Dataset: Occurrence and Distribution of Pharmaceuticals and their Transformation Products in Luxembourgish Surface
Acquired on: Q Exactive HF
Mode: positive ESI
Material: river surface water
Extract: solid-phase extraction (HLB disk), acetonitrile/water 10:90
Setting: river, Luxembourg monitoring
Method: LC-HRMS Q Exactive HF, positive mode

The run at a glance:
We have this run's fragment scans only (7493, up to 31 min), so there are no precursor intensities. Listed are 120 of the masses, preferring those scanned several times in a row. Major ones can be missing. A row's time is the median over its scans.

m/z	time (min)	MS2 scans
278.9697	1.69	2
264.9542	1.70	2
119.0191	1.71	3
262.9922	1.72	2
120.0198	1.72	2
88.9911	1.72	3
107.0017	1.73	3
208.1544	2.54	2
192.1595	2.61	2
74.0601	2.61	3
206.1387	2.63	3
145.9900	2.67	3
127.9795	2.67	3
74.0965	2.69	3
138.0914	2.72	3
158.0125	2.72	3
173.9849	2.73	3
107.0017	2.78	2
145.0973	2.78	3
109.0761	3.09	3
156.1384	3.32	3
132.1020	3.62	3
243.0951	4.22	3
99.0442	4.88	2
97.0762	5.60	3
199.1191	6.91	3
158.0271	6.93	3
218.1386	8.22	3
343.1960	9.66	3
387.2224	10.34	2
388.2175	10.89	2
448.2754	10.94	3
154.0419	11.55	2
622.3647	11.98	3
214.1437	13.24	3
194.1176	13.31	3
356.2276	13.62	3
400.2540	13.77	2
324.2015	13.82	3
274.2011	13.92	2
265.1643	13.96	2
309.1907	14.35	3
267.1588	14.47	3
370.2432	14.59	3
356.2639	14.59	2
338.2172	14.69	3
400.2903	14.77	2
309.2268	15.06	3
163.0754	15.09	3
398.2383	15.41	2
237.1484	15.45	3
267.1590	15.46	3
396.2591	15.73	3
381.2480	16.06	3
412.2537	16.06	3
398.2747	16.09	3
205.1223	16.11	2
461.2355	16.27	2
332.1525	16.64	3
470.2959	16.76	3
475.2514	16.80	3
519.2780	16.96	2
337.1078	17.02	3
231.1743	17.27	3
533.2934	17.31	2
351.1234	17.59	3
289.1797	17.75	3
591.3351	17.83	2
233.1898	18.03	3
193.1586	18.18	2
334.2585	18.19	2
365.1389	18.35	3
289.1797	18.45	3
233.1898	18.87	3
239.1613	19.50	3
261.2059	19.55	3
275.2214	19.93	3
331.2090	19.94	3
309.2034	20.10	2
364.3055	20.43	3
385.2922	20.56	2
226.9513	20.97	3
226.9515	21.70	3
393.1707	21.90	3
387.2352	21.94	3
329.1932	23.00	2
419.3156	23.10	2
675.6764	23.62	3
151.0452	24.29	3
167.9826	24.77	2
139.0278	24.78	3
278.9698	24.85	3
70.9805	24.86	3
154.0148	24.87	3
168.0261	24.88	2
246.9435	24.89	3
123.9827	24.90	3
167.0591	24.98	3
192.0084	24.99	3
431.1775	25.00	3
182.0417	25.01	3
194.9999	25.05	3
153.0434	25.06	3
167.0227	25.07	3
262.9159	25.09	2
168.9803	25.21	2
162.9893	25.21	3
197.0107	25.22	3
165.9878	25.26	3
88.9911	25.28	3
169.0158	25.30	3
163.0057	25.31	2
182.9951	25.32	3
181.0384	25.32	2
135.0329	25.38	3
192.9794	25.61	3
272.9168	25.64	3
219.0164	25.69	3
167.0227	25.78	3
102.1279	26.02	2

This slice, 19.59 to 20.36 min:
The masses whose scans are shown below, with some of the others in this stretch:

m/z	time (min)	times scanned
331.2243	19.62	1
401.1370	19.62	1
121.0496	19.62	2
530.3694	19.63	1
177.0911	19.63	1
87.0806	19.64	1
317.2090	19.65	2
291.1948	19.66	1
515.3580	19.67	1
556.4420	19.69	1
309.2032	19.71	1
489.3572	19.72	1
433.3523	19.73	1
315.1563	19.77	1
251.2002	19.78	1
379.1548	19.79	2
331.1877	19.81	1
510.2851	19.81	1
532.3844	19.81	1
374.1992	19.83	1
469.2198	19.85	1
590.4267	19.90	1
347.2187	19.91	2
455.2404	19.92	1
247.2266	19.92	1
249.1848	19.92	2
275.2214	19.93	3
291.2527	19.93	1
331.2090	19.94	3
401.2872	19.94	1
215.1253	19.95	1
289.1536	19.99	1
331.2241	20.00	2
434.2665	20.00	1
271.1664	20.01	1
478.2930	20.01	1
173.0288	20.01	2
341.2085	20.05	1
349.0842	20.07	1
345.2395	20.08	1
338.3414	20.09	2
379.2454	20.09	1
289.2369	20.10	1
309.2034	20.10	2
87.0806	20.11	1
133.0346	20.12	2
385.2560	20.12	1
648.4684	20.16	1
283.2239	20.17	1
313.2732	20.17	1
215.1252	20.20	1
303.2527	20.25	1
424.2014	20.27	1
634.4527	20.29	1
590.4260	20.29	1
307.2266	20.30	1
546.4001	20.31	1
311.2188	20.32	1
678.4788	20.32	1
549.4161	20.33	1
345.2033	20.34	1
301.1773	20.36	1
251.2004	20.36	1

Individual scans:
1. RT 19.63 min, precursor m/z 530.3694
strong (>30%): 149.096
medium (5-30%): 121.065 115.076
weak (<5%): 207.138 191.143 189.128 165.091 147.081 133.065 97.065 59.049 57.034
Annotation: Tentative composition C28H52NO8+. Estimated probability 0.51.
Peak formulas, by exact mass:
59.049 C3H7O+
115.076 C6H11O2+
121.065 C8H9O+
149.096 C10H13O+
189.128 C13H17O+
207.138 C13H19O2+

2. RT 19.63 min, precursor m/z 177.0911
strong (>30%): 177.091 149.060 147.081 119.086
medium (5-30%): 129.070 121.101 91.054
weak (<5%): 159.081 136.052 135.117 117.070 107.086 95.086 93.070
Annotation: The ion is C11H13O2+. Estimated probability 1.00.
Peak formulas, by exact mass:
91.054 C7H7+ loss of C4H6O2
107.086 C8H11+ loss of C3H2O2
119.086 C9H11+ loss of C2H2O2
121.101 C9H13+ loss of C2O2
129.070 C10H9+ loss of CH4O2
147.081 C10H11O+ loss of CH2O
149.060 C9H9O2+ loss of C2H4
177.091 C11H13O2+ (precursor)

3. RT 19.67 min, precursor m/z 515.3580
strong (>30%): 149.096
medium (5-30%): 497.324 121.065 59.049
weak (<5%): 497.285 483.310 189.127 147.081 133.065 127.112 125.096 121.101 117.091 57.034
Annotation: Low-mass fragments fit 149.096 C10H13O+, 121.065 C8H9O+, 59.049 C3H7O+.

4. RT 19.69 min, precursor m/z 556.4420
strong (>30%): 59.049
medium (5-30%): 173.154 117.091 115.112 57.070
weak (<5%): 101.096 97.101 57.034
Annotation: C28H62NO9+; most likely C28H58O9 as [M+NH4]+. No structure assigned. Estimated probability 0.96.
Possible structures for C28H58O9 [M+NH4]+ (probability):
CCCCOCC(C)OCC(C)OCC(C)OCC(C)OCC(C)OCC(C)OCC(C)OCC(C)O (49%)
CCCCOC(C)COC(C)COC(C)COC(C)COC(C)COC(C)COC(C)COC(C)CO (8%)
not listed (43%)
Peak formulas, by exact mass:
57.070 C4H9+
59.049 C3H7O+
115.112 C7H15O+
117.091 C6H13O2+
173.154 C10H21O2+

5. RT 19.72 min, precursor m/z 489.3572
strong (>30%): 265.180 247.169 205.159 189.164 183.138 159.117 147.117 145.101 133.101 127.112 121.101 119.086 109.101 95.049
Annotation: The ion is C30H49O5+. Estimated probability 1.00.
Peak formulas, by exact mass:
95.049 C6H7O+
109.101 C8H13+
119.086 C9H11+
121.101 C9H13+
127.112 C8H15O+
133.101 C10H13+
145.101 C11H13+
147.117 C11H15+
159.117 C12H15+
183.138 C11H19O2+
189.164 C14H21+
205.159 C14H21O+
247.169 C16H23O2+
265.180 C16H25O3+

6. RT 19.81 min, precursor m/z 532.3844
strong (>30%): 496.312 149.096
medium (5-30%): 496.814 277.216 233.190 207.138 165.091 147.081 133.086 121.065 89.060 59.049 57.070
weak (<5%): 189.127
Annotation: C28H54NO8+; most likely C28H50O8 as [M+NH4]+. No structure assigned. Estimated probability 0.93.
Possible structures for C28H50O8 [M+NH4]+ (probability):
CC(C)(C)CC(C)(C)c1ccc(OCCOCCOCCOCCOCCOCCOCCO)cc1 (47%)
CCCCCCCCc1ccccc1OCCOCCOCCOCCOCCOCCOCCO (3%)
not listed (50%)
Peak formulas, by exact mass:
57.070 C4H9+
59.049 C3H7O+
121.065 C8H9O+
147.081 C10H11O+
149.096 C10H13O+
165.091 C10H13O2+
207.138 C13H19O2+
233.190 C16H25O+
277.216 C18H29O2+

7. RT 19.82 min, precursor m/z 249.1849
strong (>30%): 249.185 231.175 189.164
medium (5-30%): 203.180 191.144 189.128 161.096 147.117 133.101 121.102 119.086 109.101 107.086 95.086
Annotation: C16H25O2+; most likely C16H24O2 as [M+H]+. No structure assigned. Estimated probability 0.77.
Peak formulas, by exact mass:
95.086 C7H11+ loss of C9H14O2
107.086 C8H11+ loss of C8H14O2
109.101 C8H13+ loss of C8H12O2
119.086 C9H11+ loss of C7H14O2
121.102 C9H13+ loss of C7H12O2
133.101 C10H13+ loss of C6H12O2
147.117 C11H15+ loss of C5H10O2
161.096 C11H13O+ loss of C5H12O
189.128 C13H17O+ loss of C3H8O
189.164 C14H21+ loss of C2H4O2
191.144 C13H19O+ loss of C3H6O
203.180 C15H23+ loss of CH2O2
231.175 C16H23O+ loss of H2O
249.185 C16H25O2+ (precursor)

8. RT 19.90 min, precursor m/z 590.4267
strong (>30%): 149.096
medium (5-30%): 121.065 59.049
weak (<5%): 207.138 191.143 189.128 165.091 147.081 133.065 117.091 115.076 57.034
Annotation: Tentative composition C31H60NO9+. Estimated probability 0.71.
Possible structures for C31H56O9 [M+NH4]+ (probability):
CCCCCCCCCc1ccc(OCCOCCOCCOCCOCCOCCOCCOCCO)cc1 (27%)
CCCCCCCCCc1ccccc1OCCOCCOCCOCCOCCOCCOCCOCCO (5%)
CCCCCCC(C)(C)c1ccc(OCCOCCOCCOCCOCCOCCOCCOCCO)cc1 (4%)
not listed (64%)
Peak formulas, by exact mass:
59.049 C3H7O+
121.065 C8H9O+
147.081 C10H11O+
149.096 C10H13O+
189.128 C13H17O+
207.138 C13H19O2+

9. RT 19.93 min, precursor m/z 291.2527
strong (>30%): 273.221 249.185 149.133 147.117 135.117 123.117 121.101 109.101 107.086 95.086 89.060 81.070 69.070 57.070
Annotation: C16H35O4+; most likely C16H34O4 as [M+H]+. No structure assigned. Estimated probability 0.95.
Possible structures for C16H34O4 [M+H]+ (probability):
2-[2-(2-decoxyethoxy)ethoxy]ethanol, CCCCCCCCCCOCCOCCOCCO (28%)
not listed (72%)
Peak formulas, by exact mass:
57.070 C4H9+
69.070 C5H9+
81.070 C6H9+
95.086 C7H11+
107.086 C8H11+
109.101 C8H13+
121.101 C9H13+
123.117 C9H15+
135.117 C10H15+
147.117 C11H15+
149.133 C11H17+

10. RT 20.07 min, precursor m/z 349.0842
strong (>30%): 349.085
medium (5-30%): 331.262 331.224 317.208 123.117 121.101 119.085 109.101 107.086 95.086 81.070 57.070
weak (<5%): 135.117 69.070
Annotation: Low-mass fragments fit 135.117 C10H15+, 123.117 C9H15+, 121.101 C9H13+, 119.085 C9H11+, 109.101 C8H13+, 107.086 C8H11+, 95.086 C7H11+, 81.070 C6H9+, 69.070 C5H9+, 57.070 C4H9+.

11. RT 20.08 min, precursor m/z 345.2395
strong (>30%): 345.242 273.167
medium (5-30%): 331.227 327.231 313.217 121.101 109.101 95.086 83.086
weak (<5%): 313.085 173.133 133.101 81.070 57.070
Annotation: Low-mass fragments fit 133.101 C10H13+, 121.101 C9H13+, 109.101 C8H13+, 95.086 C7H11+, 83.086 C6H11+, 81.070 C6H9+, 57.070 C4H9+.

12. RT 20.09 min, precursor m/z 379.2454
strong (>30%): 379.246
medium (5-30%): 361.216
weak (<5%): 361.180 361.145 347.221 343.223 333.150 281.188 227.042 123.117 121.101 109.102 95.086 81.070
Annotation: Tentative composition C20H36NaO5+. Estimated probability 0.69.
Possible structures for C20H36O5 [M+Na]+ (probability):
13,14-dihydro Prostaglandin E1, CCCCCC(O)CCC1C(O)CC(=O)C1CCCCCCC(=O)O (25%)
13,14-dihydro-15-keto Prostaglandin F1-alpha, CCCCCC(=O)CCC1C(O)CC(O)C1CCCCCCC(=O)O (5%)
not listed (70%)
Peak formulas, by exact mass:
81.070 C6H9+
95.086 C7H11+
109.102 C8H13+
121.101 C9H13+
123.117 C9H15+
347.221 C19H32NaO4+ loss of CH4O
379.246 C20H36NaO5+ (precursor)

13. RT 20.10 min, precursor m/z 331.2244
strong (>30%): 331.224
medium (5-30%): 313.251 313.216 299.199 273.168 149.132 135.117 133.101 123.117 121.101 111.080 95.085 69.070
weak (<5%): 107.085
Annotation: C19H32NaO3+; most likely C19H32O3 as [M+Na]+. No structure assigned. Estimated probability 0.75.
Peak formulas, by exact mass:
69.070 C5H9+
95.085 C7H11+
107.085 C8H11+
111.080 C7H11O+
121.101 C9H13+
123.117 C9H15+
133.101 C10H13+ loss of C9H19NaO3
135.117 C10H15+ loss of C9H17NaO3
149.132 C11H17+ loss of C8H15NaO3
299.199 C18H28NaO2+ loss of CH4O
331.224 C19H32NaO3+ (precursor)

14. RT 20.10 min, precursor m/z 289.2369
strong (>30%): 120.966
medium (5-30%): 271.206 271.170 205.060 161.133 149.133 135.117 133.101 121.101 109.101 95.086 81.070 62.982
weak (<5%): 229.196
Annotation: Tentative composition C16H33O4+. The call may need more than this one scan.

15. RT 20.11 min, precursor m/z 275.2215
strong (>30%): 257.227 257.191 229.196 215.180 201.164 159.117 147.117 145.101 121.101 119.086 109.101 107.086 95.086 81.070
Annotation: Tentative composition C15H31O4+. The call may need more than this one scan. Estimated probability 0.73.
Peak formulas, by exact mass:
81.070 C6H9+
95.086 C7H11+
107.086 C8H11+
109.101 C8H13+
119.086 C9H11+
121.101 C9H13+
145.101 C11H13+
147.117 C11H15+
159.117 C12H15+

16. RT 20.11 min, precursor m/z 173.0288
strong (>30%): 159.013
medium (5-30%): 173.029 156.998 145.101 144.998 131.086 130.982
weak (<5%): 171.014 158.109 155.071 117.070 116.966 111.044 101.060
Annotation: Unassigned.

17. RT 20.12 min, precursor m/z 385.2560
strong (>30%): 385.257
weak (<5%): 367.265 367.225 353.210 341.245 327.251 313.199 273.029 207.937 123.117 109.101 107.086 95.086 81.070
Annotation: C19H38NaO6+; most likely C19H38O6 as [M+Na]+. No structure assigned. This ion alone may not settle the call. Estimated probability 0.85.
Peak formulas, by exact mass:
81.070 C6H9+
95.086 C7H11+
107.086 C8H11+
109.101 C8H13+
123.117 C9H15+
313.199 C15H30NaO5+ loss of C4H8O
327.251 C17H36NaO4+ loss of C2H2O2
385.257 C19H38NaO6+ (precursor)

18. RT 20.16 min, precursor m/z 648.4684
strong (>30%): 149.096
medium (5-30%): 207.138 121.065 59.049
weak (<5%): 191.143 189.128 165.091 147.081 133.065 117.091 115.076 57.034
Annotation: Formula candidates: C34H66NO10+, score 0.80. If right, neutral C34H62O10, [M+NH4]+. Assuming C34H66NO10+: fragment formulas: 207.138 C13H19O2+, 189.128 C13H17O+, 149.096 C10H13O+, 147.081 C10H11O+, 121.065 C8H9O+, 59.049 C3H7O+.

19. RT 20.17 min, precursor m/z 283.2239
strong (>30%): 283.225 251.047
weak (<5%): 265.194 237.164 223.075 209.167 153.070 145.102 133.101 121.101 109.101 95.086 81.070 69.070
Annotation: Low-mass fragments fit 69.070 C5H9+.

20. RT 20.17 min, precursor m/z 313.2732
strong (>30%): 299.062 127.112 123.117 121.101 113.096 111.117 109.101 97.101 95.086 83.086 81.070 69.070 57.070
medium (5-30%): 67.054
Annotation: C19H37O3+; most likely C19H36O3 as [M+H]+. No structure assigned. Estimated probability 0.78.
Peak formulas, by exact mass:
57.070 C4H9+
67.054 C5H7+
69.070 C5H9+
81.070 C6H9+
83.086 C6H11+
95.086 C7H11+
97.101 C7H13+
109.101 C8H13+
111.117 C8H15+
113.096 C7H13O+
121.101 C9H13+
123.117 C9H15+ loss of C10H22O3
127.112 C8H15O+ loss of C11H22O2

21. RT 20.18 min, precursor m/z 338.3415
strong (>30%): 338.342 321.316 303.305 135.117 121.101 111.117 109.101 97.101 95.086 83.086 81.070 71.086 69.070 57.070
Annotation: C22H44NO+; most likely C22H43NO as [M+H]+. No structure assigned. Estimated probability 0.95. Class: Fatty Acyls.
Peak formulas, by exact mass:
57.070 C4H9+
69.070 C5H9+
71.086 C5H11+
81.070 C6H9+
83.086 C6H11+
95.086 C7H11+
97.101 C7H13+
109.101 C8H13+
111.117 C8H15+
121.101 C9H13+
135.117 C10H15+
303.305 C22H39+ loss of H2O + NH3
321.316 C22H41O+ loss of NH3
338.342 C22H44NO+ (precursor)

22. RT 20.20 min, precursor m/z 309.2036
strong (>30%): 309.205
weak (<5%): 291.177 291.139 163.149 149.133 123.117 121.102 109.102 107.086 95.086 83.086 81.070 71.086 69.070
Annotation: Tentative composition C16H30NaO4+. The call may need more than this one scan. Estimated probability 0.71.
Peak formulas, by exact mass:
69.070 C5H9+
71.086 C5H11+
81.070 C6H9+
83.086 C6H11+
95.086 C7H11+
107.086 C8H11+
109.102 C8H13+
121.102 C9H13+
123.117 C9H15+ loss of C7H15NaO4
149.133 C11H17+
163.149 C12H19+
309.205 C16H30NaO4+ (precursor)

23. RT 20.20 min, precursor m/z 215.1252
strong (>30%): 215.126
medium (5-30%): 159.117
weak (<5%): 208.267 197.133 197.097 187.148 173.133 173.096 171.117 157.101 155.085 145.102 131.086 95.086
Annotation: No annotation.

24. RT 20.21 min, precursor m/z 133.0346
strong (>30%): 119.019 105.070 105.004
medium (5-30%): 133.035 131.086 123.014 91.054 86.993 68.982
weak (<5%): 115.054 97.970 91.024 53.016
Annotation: Reads as magnesium adduct ion (MgC3H9O4+). Estimated probability 0.83.

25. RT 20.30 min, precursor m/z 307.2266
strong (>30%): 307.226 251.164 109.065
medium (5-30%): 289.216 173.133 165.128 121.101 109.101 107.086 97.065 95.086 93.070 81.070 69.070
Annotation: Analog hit: Nootkatone | C=C(C)C1CCC2=CC(=O)CC(C)C2(C)C1 | [M+H]+ | delta +88.0524 | +C4H8O2. (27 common, 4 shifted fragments) So [M+H]+ of C19H30O3. The link is tentative.
Peak formulas, by exact mass:
69.070 C5H9+
81.070 C6H9+
93.070 C7H9+
95.086 C7H11+
97.065 C6H9O+
107.086 C8H11+
109.065 C7H9O+ loss of C12H22O2
109.101 C8H13+ loss of C11H18O3
121.101 C9H13+ loss of C10H18O3
173.133 C13H17+ loss of C6H14O3
251.164 C15H23O3+ loss of C4H8
289.216 C19H29O2+ loss of H2O
307.226 C19H31O3+ (precursor)

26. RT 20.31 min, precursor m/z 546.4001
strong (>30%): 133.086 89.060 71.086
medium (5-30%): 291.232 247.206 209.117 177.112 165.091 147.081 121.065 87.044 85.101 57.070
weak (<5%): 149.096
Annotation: C29H56NO8+; most likely C29H52O8 as [M+NH4]+. No structure assigned. Estimated probability 0.98. Class: Phenol ethers.
Possible structures for C29H52O8 [M+NH4]+ (probability):
CCCCCCCCCc1ccc(OCCOCCOCCOCCOCCOCCOCCO)cc1 (49%)
CCCCCCC(C)(C)c1ccc(OCCOCCOCCOCCOCCOCCOCCO)cc1 (6%)
CCC(C)CCC(CC)c1ccc(OCCOCCOCCOCCOCCOCCOCCO)cc1 (5%)
CC(C)CCCCCCc1ccc(OCCOCCOCCOCCOCCOCCOCCO)cc1 (3%)
not listed (37%)
Peak formulas, by exact mass:
57.070 C4H9+
71.086 C5H11+
85.101 C6H13+
87.044 C4H7O2+
121.065 C8H9O+
147.081 C10H11O+
165.091 C10H13O2+
209.117 C12H17O3+
247.206 C17H27O+
291.232 C19H31O2+

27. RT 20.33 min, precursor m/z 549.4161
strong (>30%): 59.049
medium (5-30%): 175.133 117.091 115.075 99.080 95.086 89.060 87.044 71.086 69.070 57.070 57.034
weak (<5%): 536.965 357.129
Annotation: Formula candidates: C33H57O6+, score 0.61. Assuming C33H57O6+: peaks explained: 175.133 C9H19O3+, 117.091 C6H13O2+, 115.075 C6H11O2+, 99.080 C6H11O+, 95.086 C7H11+, 87.044 C4H7O2+, 71.086 C5H11+, 69.070 C5H9+, 59.049 C3H7O+, 57.070 C4H9+, 57.034 C3H5O+.

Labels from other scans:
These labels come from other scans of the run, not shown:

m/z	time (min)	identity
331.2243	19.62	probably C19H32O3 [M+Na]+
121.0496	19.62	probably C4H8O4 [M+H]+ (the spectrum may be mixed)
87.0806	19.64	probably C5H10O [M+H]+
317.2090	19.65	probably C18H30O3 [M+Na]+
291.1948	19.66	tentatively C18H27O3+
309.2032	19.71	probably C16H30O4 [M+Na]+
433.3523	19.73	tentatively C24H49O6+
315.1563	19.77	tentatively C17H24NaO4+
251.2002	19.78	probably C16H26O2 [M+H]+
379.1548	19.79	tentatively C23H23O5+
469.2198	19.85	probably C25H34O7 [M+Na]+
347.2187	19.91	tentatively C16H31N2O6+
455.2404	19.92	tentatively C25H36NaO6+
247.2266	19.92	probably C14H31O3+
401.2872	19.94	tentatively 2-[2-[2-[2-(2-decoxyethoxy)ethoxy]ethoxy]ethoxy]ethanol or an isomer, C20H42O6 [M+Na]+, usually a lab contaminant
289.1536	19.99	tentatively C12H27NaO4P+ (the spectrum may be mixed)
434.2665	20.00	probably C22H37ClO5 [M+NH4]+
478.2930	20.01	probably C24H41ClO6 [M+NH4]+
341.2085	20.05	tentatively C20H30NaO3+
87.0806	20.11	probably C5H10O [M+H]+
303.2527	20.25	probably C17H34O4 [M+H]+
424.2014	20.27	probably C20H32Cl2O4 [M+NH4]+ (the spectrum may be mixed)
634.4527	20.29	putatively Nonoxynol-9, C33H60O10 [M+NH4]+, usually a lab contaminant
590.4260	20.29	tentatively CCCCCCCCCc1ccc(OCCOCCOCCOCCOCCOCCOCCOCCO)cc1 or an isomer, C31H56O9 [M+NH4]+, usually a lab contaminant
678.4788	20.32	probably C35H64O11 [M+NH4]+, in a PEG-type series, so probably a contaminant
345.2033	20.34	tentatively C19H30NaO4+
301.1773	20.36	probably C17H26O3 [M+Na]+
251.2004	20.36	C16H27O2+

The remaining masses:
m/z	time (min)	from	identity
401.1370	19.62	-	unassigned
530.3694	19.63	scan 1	tentatively C28H52NO8+
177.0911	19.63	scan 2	C11H13O2+
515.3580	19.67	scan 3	unassigned
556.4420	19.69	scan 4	probably C28H58O9 [M+NH4]+
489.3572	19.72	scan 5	C30H49O5+
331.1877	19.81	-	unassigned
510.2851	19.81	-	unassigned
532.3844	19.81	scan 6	probably C28H50O8 [M+NH4]+
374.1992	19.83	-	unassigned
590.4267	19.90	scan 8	tentatively C31H60NO9+
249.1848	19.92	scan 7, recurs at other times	probably C16H24O2 [M+H]+ (perhaps background, or a peak's tail)
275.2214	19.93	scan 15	tentatively C15H31O4+
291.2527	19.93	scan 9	probably C16H34O4 [M+H]+
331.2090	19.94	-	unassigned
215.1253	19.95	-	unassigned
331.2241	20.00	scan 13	probably C19H32O3 [M+Na]+
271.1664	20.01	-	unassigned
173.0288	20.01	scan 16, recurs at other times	unassigned (perhaps background, or a peak's tail)
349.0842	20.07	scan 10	unassigned
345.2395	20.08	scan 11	unassigned
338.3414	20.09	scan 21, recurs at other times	probably C22H43NO [M+H]+ (perhaps background, or a peak's tail)
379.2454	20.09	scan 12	tentatively C20H36NaO5+
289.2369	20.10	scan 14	tentatively C16H33O4+
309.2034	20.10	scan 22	tentatively C16H30NaO4+
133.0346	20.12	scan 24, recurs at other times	probably a magnesium adduct ion (perhaps background, or a peak's tail)
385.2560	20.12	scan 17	probably C19H38O6 [M+Na]+
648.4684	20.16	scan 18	unassigned
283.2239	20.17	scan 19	unassigned
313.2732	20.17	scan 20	probably C19H36O3 [M+H]+
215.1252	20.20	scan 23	unassigned
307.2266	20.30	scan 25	probably C19H30O3 [M+H]+
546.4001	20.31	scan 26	probably C29H52O8 [M+NH4]+, in a PEG-type series, so probably a contaminant
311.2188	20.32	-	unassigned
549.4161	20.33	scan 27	unassigned